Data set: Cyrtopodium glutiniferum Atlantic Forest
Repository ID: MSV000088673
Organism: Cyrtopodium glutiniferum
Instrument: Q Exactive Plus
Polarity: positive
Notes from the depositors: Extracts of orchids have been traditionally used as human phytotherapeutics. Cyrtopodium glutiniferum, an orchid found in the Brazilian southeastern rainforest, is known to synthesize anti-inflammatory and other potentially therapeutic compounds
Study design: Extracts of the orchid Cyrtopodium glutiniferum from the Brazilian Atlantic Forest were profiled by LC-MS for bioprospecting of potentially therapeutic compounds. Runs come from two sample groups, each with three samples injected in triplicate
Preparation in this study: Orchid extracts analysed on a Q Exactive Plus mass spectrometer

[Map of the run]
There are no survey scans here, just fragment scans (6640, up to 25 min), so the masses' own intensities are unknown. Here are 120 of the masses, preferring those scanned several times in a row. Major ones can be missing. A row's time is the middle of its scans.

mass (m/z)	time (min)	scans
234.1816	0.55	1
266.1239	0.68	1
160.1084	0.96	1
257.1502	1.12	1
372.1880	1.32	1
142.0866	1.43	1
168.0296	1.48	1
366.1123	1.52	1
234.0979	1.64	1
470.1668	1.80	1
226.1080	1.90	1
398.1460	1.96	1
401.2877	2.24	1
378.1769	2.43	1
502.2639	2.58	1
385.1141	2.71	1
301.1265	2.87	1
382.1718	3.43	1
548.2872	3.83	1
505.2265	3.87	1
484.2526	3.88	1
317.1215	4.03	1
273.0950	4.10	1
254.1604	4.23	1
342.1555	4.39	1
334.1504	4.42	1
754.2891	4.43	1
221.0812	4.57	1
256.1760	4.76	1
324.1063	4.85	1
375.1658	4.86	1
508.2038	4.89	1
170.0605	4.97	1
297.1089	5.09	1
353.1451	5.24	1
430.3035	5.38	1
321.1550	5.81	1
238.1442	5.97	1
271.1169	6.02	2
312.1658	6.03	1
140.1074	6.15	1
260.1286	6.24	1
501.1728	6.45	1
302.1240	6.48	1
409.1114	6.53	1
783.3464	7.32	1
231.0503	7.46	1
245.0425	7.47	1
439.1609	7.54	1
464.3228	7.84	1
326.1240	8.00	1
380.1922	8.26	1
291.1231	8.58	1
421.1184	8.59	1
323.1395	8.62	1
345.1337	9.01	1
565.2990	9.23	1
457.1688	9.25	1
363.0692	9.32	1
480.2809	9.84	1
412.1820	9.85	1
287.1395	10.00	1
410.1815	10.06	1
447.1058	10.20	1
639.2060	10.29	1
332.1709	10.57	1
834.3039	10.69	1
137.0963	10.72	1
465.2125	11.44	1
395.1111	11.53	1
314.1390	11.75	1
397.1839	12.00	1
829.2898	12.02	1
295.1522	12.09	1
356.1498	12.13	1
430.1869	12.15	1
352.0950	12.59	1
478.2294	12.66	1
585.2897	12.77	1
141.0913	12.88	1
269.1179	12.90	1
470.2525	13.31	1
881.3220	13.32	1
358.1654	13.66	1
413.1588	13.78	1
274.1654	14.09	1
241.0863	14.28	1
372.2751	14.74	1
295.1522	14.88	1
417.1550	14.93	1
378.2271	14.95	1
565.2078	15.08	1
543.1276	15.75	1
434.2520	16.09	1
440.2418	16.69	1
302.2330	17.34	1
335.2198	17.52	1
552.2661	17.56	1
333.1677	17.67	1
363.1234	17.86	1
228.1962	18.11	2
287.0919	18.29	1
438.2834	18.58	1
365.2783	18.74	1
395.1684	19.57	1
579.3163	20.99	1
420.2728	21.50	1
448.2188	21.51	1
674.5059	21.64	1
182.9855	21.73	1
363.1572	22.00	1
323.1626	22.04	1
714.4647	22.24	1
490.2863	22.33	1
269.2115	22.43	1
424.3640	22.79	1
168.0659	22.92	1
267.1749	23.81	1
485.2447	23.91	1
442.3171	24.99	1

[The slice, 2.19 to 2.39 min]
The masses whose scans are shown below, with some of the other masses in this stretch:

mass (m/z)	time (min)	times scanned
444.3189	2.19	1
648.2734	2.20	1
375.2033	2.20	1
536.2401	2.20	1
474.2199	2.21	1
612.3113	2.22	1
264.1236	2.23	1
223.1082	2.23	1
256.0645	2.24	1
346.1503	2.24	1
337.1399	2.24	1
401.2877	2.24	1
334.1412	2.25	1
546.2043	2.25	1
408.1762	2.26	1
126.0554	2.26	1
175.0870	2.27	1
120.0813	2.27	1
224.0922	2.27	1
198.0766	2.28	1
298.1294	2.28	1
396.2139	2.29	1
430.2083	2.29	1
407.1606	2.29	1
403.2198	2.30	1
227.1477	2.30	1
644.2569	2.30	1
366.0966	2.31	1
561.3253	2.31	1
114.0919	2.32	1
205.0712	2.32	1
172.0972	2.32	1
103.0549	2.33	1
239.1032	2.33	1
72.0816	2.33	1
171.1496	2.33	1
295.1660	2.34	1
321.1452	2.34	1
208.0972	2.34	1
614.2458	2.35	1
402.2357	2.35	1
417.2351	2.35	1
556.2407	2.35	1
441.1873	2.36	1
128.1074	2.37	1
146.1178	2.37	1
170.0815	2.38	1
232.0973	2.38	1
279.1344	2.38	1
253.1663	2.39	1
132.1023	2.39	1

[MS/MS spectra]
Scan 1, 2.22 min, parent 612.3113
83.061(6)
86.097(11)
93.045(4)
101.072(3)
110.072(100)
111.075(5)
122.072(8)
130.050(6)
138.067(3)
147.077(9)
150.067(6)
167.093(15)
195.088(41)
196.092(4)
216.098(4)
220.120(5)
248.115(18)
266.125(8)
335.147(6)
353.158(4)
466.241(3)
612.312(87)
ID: Likely formula C25H41N9O9 ([M+H]+, ion C25H42N9O9+).
Fragment ions:
83.061 C4H7N2+
86.097 C5H12N+
110.072 C5H8N3+
122.072 C6H8N3+
130.050 C5H8NO3+
147.077 C5H11N2O3+
150.067 C7H8N3O+
612.312 C25H42N9O9+ (precursor)

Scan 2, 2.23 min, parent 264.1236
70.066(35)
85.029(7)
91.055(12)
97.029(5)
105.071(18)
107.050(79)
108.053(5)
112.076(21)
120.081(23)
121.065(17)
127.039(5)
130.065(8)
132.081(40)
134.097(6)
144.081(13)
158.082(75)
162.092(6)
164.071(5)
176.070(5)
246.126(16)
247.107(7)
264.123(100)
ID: Candidate ion formulas, none certain: C14H18NO4+ 0.84. Assuming C14H18NO4+: assigned product ions: 164.071 C9H10NO2+, 162.092 C10H12NO+, 158.082 C7H12NO3+, 144.081 C10H10N+, 134.097 C9H12N+, 132.081 C9H10N+, 130.065 C9H8N+, 127.039 C6H7O3+, 121.065 C8H9O+, 120.081 C8H10N+, 112.076 C6H10NO+, 107.050 C7H7O+, 105.071 C8H9+, 97.029 C5H5O2+, 91.055 C7H7+, 85.029 C4H5O2+, 70.066 C4H8N+. Neutral losses: C5H8O4 to 132.081.

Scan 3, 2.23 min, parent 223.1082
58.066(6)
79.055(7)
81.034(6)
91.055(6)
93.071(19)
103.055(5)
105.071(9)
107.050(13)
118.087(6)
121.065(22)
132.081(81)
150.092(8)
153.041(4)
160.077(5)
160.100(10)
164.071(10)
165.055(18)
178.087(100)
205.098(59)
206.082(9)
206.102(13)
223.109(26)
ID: Likely formula C11H14N2O3 ([M+H]+, ion C11H15N2O3+).
Fragment ions:
58.066 C3H8N+
79.055 C6H7+
81.034 C5H5O+
91.055 C7H7+
93.071 C7H9+
103.055 C8H7+
105.071 C8H9+
107.050 C7H7O+
118.087 C5H12NO2+
121.065 C8H9O+
132.081 C9H10N+ (C2H5NO3 lost)
150.092 C9H12NO+ (C2H3NO2 lost)
160.077 C10H10NO+ (CH5NO2 lost)
160.100 C10H12N2+•
164.071 C9H10NO2+ (C2H5NO lost)
165.055 C9H9O3+ (C2H6N2 lost)
178.087 C10H12NO2+ (CH3NO lost)
205.098 C11H13N2O2+ (H2O lost)
206.082 C11H12NO3+ (NH3 lost)
223.109 C11H15N2O3+ (precursor)

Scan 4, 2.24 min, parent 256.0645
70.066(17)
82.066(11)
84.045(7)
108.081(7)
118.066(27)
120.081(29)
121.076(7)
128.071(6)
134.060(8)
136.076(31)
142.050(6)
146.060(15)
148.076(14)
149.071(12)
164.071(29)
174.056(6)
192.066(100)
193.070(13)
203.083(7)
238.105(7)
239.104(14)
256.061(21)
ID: Tentative composition C11H14NO4S+. The call may need more than this one scan.
Fragment ions:
70.066 C4H8N+
82.066 C5H8N+
84.045 C4H6NO+
108.081 C7H10N+
118.066 C8H8N+
120.081 C8H10N+
128.071 C6H10NO2+
134.060 C8H8NO+
136.076 C8H10NO+
142.050 C6H8NO3+
146.060 C9H8NO+
148.076 C9H10NO+
164.071 C9H10NO2+ (C2H4O2S lost)
174.056 C10H8NO2+
192.066 C10H10NO3+ (CH4OS lost)

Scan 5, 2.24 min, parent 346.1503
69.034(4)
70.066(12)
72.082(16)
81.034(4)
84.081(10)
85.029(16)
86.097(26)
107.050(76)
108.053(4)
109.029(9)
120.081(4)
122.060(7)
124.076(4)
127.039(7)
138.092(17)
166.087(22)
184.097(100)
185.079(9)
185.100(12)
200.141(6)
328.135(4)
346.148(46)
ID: Likely formula C15H23NO8 ([M+H]+, ion C15H24NO8+).
Fragment ions:
69.034 C4H5O+
70.066 C4H8N+
72.082 C4H10N+
84.081 C5H10N+
85.029 C4H5O2+
86.097 C5H12N+
107.050 C7H7O+
109.029 C6H5O2+
122.060 C7H8NO+
124.076 C7H10NO+
127.039 C6H7O3+
138.092 C8H12NO+
166.087 C9H12NO2+
184.097 C9H14NO3+
346.148 C15H24NO8+ (precursor)

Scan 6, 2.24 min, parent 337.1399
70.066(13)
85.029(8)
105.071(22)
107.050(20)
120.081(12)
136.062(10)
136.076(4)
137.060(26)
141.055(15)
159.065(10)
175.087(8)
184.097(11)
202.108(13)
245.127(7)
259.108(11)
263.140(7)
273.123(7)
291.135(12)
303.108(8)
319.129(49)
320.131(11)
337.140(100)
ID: Likely formula C16H20N2O6 ([M+H]+, ion C16H21N2O6+). A better scan would help confirm this.
Fragment ions:
70.066 C4H8N+
85.029 C4H5O2+
105.071 C8H9+
107.050 C7H7O+
120.081 C8H10N+
136.062 C4H10NO4+
136.076 C8H10NO+
137.060 C8H9O2+
141.055 C7H9O3+
159.065 C7H11O4+
175.087 C10H11N2O+
184.097 C9H14NO3+
202.108 C9H16NO4+
263.140 C14H19N2O3+ (C2H2O3 lost)
291.135 C15H19N2O4+ (CH2O2 lost)
337.140 C16H21N2O6+ (precursor)

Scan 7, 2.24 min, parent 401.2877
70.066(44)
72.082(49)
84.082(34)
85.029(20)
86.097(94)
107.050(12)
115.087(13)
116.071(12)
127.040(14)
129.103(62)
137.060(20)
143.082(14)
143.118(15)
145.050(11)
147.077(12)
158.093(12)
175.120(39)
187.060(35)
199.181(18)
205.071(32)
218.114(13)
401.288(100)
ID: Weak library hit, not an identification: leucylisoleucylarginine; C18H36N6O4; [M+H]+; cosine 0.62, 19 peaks. Candidate ion formulas, none certain: C18H37N6O4+ 0.72. Top candidate: [M+H]+ of C18H36N6O4. Assuming C18H37N6O4+: peaks explained: 218.114 C8H16N3O4+, 199.181 C11H23N2O+, 175.120 C6H15N4O2+, 158.093 C6H12N3O2+, 147.077 C5H11N2O3+, 145.050 C6H9O4+, 143.118 C7H15N2O+, 143.082 C6H11N2O2+, 137.060 C8H9O2+, 129.103 C6H13N2O+, 127.040 C6H7O3+, 116.071 C5H10NO2+, 115.087 C5H11N2O+, 107.050 C7H7O+, 86.097 C5H12N+, 85.029 C4H5O2+, 84.082 C5H10N+, 72.082 C4H10N+, 70.066 C4H8N+.

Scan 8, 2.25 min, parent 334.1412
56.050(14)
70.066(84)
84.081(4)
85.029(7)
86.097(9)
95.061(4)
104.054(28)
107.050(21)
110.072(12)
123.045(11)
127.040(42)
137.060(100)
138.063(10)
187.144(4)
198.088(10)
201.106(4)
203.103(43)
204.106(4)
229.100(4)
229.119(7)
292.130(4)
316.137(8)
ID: Tentative composition C16H20N3O5+. The call may need more than this one scan.
Fragment ions:
56.050 C3H6N+
70.066 C4H8N+
84.081 C5H10N+
85.029 C4H5O2+
86.097 C5H12N+
95.061 C5H7N2+
107.050 C7H7O+
110.072 C5H8N3+
123.045 C7H7O2+
127.040 C6H7O3+
137.060 C8H9O2+
198.088 C8H12N3O3+
203.103 C8H15N2O4+
229.119 C10H17N2O4+

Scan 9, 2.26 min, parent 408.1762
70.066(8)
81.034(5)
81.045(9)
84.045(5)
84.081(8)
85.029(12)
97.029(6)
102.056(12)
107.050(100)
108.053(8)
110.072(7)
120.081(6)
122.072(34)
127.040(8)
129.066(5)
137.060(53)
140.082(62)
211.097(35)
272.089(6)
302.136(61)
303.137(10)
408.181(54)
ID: Small ions: 140.082 C6H10N3O+, 129.066 C5H9N2O2+, 127.040 C6H7O3+, 122.072 C6H8N3+, 120.081 C8H10N+, 110.072 C5H8N3+, 107.050 C7H7O+, 102.056 C4H8NO2+, 97.029 C5H5O2+, 85.029 C4H5O2+, 84.081 C5H10N+, 84.045 C4H6NO+, 81.045 C4H5N2+, 81.034 C5H5O+, 70.066 C4H8N+.

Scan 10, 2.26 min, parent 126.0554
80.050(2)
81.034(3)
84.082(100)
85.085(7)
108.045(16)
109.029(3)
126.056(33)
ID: Likely formula C6H7NO2 ([M+H]+, ion C6H8NO2+). Some main peaks are unassigned, so the spectrum may be mixed.

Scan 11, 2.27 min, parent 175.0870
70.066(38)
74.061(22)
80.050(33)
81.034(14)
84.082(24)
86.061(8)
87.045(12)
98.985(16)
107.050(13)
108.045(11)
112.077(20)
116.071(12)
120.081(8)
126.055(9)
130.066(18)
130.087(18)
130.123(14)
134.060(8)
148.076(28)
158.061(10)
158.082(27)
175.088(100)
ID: Composition C10H11N2O+; not identified further.

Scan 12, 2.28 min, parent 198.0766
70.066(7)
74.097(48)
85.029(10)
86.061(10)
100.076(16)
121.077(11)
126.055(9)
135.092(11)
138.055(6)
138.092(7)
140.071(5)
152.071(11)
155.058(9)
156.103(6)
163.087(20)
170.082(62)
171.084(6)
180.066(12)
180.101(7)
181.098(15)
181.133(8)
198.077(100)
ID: Composition C9H12NO4+; not identified further.
Fragment ions:
70.066 C4H8N+
85.029 C4H5O2+
86.061 C4H8NO+
100.076 C5H10NO+ (C4H2O3 lost)
126.055 C6H8NO2+ (C3H4O2 lost)
138.055 C7H8NO2+ (C2H4O2 lost)
140.071 C7H10NO2+ (C2H2O2 lost)
152.071 C8H10NO2+ (CH2O2 lost)
155.058 C7H9NO3+•
170.082 C8H12NO3+ (CO lost)
180.066 C9H10NO3+ (H2O lost)
198.077 C9H12NO4+ (precursor)

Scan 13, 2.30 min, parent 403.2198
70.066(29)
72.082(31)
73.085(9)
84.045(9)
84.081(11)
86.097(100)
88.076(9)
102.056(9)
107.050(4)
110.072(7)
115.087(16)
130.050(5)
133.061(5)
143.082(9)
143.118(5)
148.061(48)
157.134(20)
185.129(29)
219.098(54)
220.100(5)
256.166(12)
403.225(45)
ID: Likely formula C17H30N4O7 ([M+H]+, ion C17H31N4O7+).
Ranked candidates for C17H30N4O7 [M+H]+:
CC(C)CC(NC(=O)C(C)N)C(=O)NC(C)C(=O)NC(CCC(=O)O)C(=O)O: 0.05
CC(C)CC(N)C(=O)NC(C)C(=O)NC(C)C(=O)NC(CCC(=O)O)C(=O)O (in silico): 0.05
something else: 0.90
Fragment ions:
70.066 C4H8N+
72.082 C4H10N+
84.045 C4H6NO+
84.081 C5H10N+
86.097 C5H12N+
88.076 C4H10NO+
102.056 C4H8NO2+
107.050 C7H7O+
110.072 C5H8N3+
115.087 C5H11N2O+
130.050 C5H8NO3+
133.061 C4H9N2O3+
143.082 C6H11N2O2+
143.118 C7H15N2O+
148.061 C5H10NO4+
157.134 C8H17N2O+
185.129 C9H17N2O2+
219.098 C8H15N2O5+
256.166 C12H22N3O3+
403.225 C17H31N4O7+ (precursor)

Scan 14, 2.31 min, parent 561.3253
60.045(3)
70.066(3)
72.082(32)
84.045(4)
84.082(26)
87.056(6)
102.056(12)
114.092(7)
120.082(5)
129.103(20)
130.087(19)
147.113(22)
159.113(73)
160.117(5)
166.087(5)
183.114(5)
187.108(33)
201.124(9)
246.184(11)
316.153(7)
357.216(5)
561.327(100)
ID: Likely formula C24H44N6O9 ([M+H]+, ion C24H45N6O9+). Class: Carboxylic acids and derivatives.
Ranked candidates for C24H44N6O9 [M+H]+:
CC(C)C(NC(=O)C(N)CO)C(=O)NC(CCC(=O)O)C(=O)NC(C(=O)NC(CCCCN)C(=O)O)C(C)C (in silico): 0.11
something else: 0.89
Fragment ions:
72.082 C4H10N+
84.045 C4H6NO+
84.082 C5H10N+
87.056 C3H7N2O+
102.056 C4H8NO2+
114.092 C6H12NO+
120.082 C8H10N+
129.103 C6H13N2O+
130.087 C6H12NO2+
147.113 C6H15N2O2+
159.113 C7H15N2O2+
166.087 C9H12NO2+
183.114 C9H15N2O2+
187.108 C8H15N2O3+
201.124 C9H17N2O3+
357.216 C16H29N4O5+
561.327 C24H45N6O9+ (precursor)

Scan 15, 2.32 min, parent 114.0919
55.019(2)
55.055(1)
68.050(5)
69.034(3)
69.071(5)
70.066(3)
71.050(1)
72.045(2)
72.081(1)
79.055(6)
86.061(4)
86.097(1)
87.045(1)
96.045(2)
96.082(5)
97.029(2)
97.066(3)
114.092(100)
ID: Composition C6H12NO+; not identified further.
Fragment ions:
55.019 C3H3O+ (C3H9N lost)
55.055 C4H7+ (C2H5NO lost)
68.050 C4H6N+ (C2H6O lost)
69.034 C4H5O+ (C2H7N lost)
69.071 C5H9+ (CH3NO lost)
70.066 C4H8N+ (C2H4O lost)
71.050 C4H7O+ (C2H5N lost)
72.045 C3H6NO+ (C3H6 lost)
72.081 C4H10N+ (C2H2O lost)
79.055 C6H7+ (H2O + NH3 lost)
86.061 C4H8NO+ (C2H4 lost)
86.097 C5H12N+ (CO lost)
96.082 C6H10N+ (H2O lost)
97.066 C6H9O+ (NH3 lost)
114.092 C6H12NO+ (precursor)

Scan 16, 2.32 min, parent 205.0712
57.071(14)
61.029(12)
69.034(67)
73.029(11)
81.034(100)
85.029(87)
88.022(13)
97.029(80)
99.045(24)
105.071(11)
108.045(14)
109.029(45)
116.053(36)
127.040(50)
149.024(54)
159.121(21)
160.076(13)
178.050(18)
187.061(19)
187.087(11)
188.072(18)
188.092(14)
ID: Composition C8H13O6+; not identified further.
Fragment ions:
57.071 C4H9+
61.029 C2H5O2+
69.034 C4H5O+
73.029 C3H5O2+
81.034 C5H5O+
85.029 C4H5O2+
97.029 C5H5O2+
99.045 C5H7O2+
109.029 C6H5O2+
127.040 C6H7O3+ (C2H6O3 lost)
187.061 C8H11O5+ (H2O lost)

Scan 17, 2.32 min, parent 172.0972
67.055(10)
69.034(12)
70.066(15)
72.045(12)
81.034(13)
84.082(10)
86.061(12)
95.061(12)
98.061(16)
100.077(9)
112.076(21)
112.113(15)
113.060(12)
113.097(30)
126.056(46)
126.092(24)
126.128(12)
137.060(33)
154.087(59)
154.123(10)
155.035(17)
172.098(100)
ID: Composition C8H14NO3+; not identified further.
Fragment ions:
67.055 C5H7+
69.034 C4H5O+
70.066 C4H8N+
72.045 C3H6NO+
81.034 C5H5O+ (C3H9NO2 lost)
84.082 C5H10N+ (C3H4O3 lost)
86.061 C4H8NO+ (C4H6O2 lost)
98.061 C5H8NO+ (C3H6O2 lost)
100.077 C5H10NO+ (C3H4O2 lost)
112.076 C6H10NO+ (C2H4O2 lost)
113.060 C6H9O2+ (C2H5NO lost)
113.097 C7H13O+ (CHNO2 lost)
126.056 C6H8NO2+ (C2H6O lost)
126.092 C7H12NO+ (CH2O2 lost)
137.060 C8H9O2+ (H2O + NH3 lost)
154.087 C8H12NO2+ (H2O lost)
172.098 C8H14NO3+ (precursor)

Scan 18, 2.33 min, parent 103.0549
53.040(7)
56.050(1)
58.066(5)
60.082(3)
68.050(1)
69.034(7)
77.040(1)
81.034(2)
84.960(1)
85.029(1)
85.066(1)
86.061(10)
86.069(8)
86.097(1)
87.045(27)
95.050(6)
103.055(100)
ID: Unknown.

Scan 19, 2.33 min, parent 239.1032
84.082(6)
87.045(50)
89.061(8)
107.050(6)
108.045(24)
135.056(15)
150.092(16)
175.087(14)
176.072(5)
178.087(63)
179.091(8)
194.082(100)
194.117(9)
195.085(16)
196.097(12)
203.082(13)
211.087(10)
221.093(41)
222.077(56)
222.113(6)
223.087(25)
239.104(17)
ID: Composition C11H15N2O4+; not identified further.
Fragment ions:
84.082 C5H10N+
87.045 C4H7O2+
89.061 C4H9O2+
107.050 C7H7O+
108.045 C6H6NO+
135.056 C7H7N2O+
150.092 C9H12NO+ (C2H3NO3 lost)
175.087 C10H11N2O+ (CH2O2 + H2O lost)
176.072 C10H10NO2+ (CH5NO2 lost)
178.087 C10H12NO2+ (CH3NO2 lost)
194.082 C10H12NO3+ (CH3NO lost)
196.097 C10H14NO3+ (HNCO lost)
203.082 C11H11N2O2+ (2 H2O lost)
221.093 C11H13N2O3+ (H2O lost)
222.077 C11H12NO4+ (NH3 lost)
239.104 C11H15N2O4+ (precursor)

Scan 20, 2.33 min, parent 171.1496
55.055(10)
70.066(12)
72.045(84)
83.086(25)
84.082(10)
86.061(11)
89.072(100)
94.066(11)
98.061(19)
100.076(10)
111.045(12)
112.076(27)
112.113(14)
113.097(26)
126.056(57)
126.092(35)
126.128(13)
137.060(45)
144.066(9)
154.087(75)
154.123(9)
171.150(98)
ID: Likely formula C9H18N2O ([M+H]+, ion C9H19N2O+).
Ranked candidates for C9H18N2O [M+H]+:
3-Cyclohexyl-1,1-dimethylurea, CN(C)C(=O)NC1CCCCC1: 0.19
something else: 0.81
Fragment ions:
55.055 C4H7+
70.066 C4H8N+
72.045 C3H6NO+ (C6H13N lost)
83.086 C6H11+ (C3H8N2O lost)
84.082 C5H10N+ (C4H9NO lost)
86.061 C4H8NO+ (C5H11N lost)
89.072 C3H9N2O+ (C6H10 lost)
94.066 C6H8N+
98.061 C5H8NO+ (C4H11N lost)
100.076 C5H10NO+ (C4H9N lost)
112.076 C6H10NO+ (C3H9N lost)
112.113 C7H14N+ (C2H5NO lost)
113.097 C7H13O+ (C2H6N2 lost)
126.092 C7H12NO+ (C2H7N lost)
126.128 C8H16N+ (CH3NO lost)
154.123 C9H16NO+ (NH3 lost)
171.150 C9H19N2O+ (precursor)

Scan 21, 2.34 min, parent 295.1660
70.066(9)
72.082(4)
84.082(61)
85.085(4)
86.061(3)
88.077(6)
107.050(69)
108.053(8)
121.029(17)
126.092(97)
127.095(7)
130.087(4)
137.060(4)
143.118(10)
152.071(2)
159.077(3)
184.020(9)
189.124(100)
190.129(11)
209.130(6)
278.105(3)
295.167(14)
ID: [M+H]+ of C15H22N2O4; a weak lead is CC(=O)NC(CCCCNCc1ccccc1O)C(=O)O or something close to it. Class: Carboxylic acids and derivatives.
Fragment ions:
70.066 C4H8N+
72.082 C4H10N+
84.082 C5H10N+
88.077 C4H10NO+
107.050 C7H7O+
121.029 C7H5O2+
126.092 C7H12NO+
137.060 C8H9O2+
143.118 C7H15N2O+
189.124 C8H17N2O3+
209.130 C11H17N2O2+ (C4H6O2 lost)
295.167 C15H23N2O4+ (precursor)

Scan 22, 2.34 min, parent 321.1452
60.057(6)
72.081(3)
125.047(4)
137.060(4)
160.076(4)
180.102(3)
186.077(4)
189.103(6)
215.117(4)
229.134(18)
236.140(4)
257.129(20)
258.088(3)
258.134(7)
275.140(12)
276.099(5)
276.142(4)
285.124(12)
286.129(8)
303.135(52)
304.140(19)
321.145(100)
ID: Likely formula C16H20N2O5 ([M+H]+, ion C16H21N2O5+). A better scan would help confirm this.
Fragment ions:
72.081 C4H10N+
137.060 C8H9O2+
160.076 C10H10NO+
180.102 C10H14NO2+
186.077 C8H12NO4+
189.103 C11H13N2O+
229.134 C14H17N2O+ (C2H4O4 lost)
257.129 C15H17N2O2+ (CH2O2 + H2O lost)
275.140 C15H19N2O3+ (CH2O2 lost)
303.135 C16H19N2O4+ (H2O lost)
321.145 C16H21N2O5+ (precursor)

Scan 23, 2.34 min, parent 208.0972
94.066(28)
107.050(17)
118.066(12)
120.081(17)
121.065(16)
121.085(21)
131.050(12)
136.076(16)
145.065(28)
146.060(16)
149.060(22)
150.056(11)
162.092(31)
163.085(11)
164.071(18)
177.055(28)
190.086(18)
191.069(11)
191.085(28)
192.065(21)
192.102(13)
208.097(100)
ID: Likely formula C11H13NO3 ([M+H]+, ion C11H14NO3+).
Fragment ions:
94.066 C6H8N+
107.050 C7H7O+
118.066 C8H8N+ (C3H6O3 lost)
120.081 C8H10N+ (C3H4O3 lost)
121.065 C8H9O+ (C3H5NO2 lost)
131.050 C9H7O+ (C2H7NO2 lost)
136.076 C8H10NO+ (C3H4O2 lost)
145.065 C10H9O+ (CH5NO2 lost)
146.060 C9H8NO+ (C2H6O2 lost)
149.060 C9H9O2+ (C2H5NO lost)
150.056 C8H8NO2+ (C3H6O lost)
162.092 C10H12NO+ (CH2O2 lost)
164.071 C9H10NO2+ (C2H4O lost)
177.055 C10H9O3+ (CH5N lost)
190.086 C11H12NO2+ (H2O lost)
208.097 C11H14NO3+ (precursor)

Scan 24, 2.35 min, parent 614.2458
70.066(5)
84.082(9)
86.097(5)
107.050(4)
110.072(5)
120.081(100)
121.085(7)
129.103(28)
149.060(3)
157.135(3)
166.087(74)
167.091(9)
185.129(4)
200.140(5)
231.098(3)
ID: Best formula C28H30F3N9O4 as [M+H]+; not identified further.
Fragment ions:
70.066 C4H8N+
84.082 C5H10N+
86.097 C5H12N+
110.072 C5H8N3+
120.081 C8H10N+
129.103 C6H13N2O+
166.087 C9H12NO2+
200.140 C9H18N3O2+

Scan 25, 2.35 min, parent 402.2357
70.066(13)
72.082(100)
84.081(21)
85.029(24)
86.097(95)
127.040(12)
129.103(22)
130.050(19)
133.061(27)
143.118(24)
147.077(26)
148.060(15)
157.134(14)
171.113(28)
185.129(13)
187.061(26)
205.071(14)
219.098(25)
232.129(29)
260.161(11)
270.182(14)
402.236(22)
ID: Likely formula C17H31N5O6 ([M+H]+, ion C17H32N5O6+).
Fragment ions:
70.066 C4H8N+
72.082 C4H10N+
84.081 C5H10N+
85.029 C4H5O2+
86.097 C5H12N+
127.040 C6H7O3+
129.103 C6H13N2O+
130.050 C5H8NO3+
133.061 C4H9N2O3+
143.118 C7H15N2O+
147.077 C5H11N2O3+
148.060 C5H10NO4+
157.134 C8H17N2O+
171.113 C8H15N2O2+
185.129 C9H17N2O2+
187.061 C8H11O5+
205.071 C8H13O6+
219.098 C8H15N2O5+
260.161 C11H22N3O4+
270.182 C13H24N3O3+
402.236 C17H32N5O6+ (precursor)

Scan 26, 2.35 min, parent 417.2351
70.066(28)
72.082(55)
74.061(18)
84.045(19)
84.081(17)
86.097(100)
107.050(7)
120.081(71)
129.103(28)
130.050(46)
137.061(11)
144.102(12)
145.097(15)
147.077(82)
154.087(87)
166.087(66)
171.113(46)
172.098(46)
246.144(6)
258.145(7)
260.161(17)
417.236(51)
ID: Tentative composition C18H33N4O7+. The call may need more than this one scan.
Fragment ions:
70.066 C4H8N+
72.082 C4H10N+
74.061 C3H8NO+
84.045 C4H6NO+
84.081 C5H10N+
86.097 C5H12N+
107.050 C7H7O+
120.081 C8H10N+
129.103 C6H13N2O+
130.050 C5H8NO3+
137.061 C8H9O2+
144.102 C7H14NO2+
145.097 C6H13N2O2+
147.077 C5H11N2O3+
154.087 C8H12NO2+
166.087 C9H12NO2+
171.113 C8H15N2O2+
172.098 C8H14NO3+
260.161 C11H22N3O4+
417.236 C18H33N4O7+ (precursor)

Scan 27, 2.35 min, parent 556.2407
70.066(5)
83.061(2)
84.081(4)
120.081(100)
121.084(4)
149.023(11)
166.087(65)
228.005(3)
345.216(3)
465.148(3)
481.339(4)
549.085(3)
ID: Small ions: 120.081 C8H10N+, 70.066 C4H8N+. Possible markers: 120.081 (phenylalanine immonium).

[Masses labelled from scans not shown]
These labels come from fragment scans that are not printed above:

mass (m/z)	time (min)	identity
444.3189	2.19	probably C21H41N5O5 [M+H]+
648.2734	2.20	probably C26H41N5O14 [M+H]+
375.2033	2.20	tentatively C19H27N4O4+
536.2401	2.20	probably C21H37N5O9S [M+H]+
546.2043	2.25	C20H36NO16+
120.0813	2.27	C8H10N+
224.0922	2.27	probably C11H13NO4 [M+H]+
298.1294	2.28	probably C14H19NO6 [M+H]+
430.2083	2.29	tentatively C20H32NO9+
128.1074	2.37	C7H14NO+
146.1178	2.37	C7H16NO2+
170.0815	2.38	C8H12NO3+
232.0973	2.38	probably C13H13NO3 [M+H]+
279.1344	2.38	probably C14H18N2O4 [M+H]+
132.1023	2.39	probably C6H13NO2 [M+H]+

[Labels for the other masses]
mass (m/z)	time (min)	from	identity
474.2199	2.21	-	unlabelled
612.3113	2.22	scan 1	probably C25H41N9O9 [M+H]+
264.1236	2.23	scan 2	unlabelled
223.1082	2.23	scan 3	probably C11H14N2O3 [M+H]+
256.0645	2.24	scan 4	tentatively C11H14NO4S+
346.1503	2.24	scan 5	probably C15H23NO8 [M+H]+
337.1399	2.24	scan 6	probably C16H20N2O6 [M+H]+
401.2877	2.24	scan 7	unlabelled
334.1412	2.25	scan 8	tentatively C16H20N3O5+
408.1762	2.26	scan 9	unlabelled
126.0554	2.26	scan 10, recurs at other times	probably C6H7NO2 [M+H]+ (the spectrum may be mixed) (perhaps background, or a peak's tail)
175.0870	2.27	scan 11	probably C10H11N2O+
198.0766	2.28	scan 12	C9H12NO4+
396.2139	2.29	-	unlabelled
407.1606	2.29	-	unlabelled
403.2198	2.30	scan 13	probably C17H30N4O7 [M+H]+
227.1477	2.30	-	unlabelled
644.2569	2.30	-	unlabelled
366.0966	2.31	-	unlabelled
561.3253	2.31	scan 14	probably C24H44N6O9 [M+H]+
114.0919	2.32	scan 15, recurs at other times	C6H12NO+ (perhaps background, or a peak's tail)
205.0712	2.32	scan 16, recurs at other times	C8H13O6+ (perhaps background, or a peak's tail)
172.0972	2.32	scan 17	C8H14NO3+
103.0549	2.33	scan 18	unlabelled
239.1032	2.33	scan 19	C11H15N2O4+
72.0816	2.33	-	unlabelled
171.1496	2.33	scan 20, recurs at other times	probably C9H18N2O [M+H]+ (perhaps background, or a peak's tail)
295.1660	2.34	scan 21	tentatively CC(=O)NC(CCCCNCc1ccccc1O)C(=O)O or an isomer, C15H22N2O4 [M+H]+
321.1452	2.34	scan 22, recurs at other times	probably C16H20N2O5 [M+H]+ (perhaps background, or a peak's tail)
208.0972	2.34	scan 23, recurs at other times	probably C11H13NO3 [M+H]+ (perhaps background, or a peak's tail)
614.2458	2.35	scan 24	probably C28H30F3N9O4 [M+H]+
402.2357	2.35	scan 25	probably C17H31N5O6 [M+H]+
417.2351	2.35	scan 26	tentatively C18H33N4O7+
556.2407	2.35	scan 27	unlabelled
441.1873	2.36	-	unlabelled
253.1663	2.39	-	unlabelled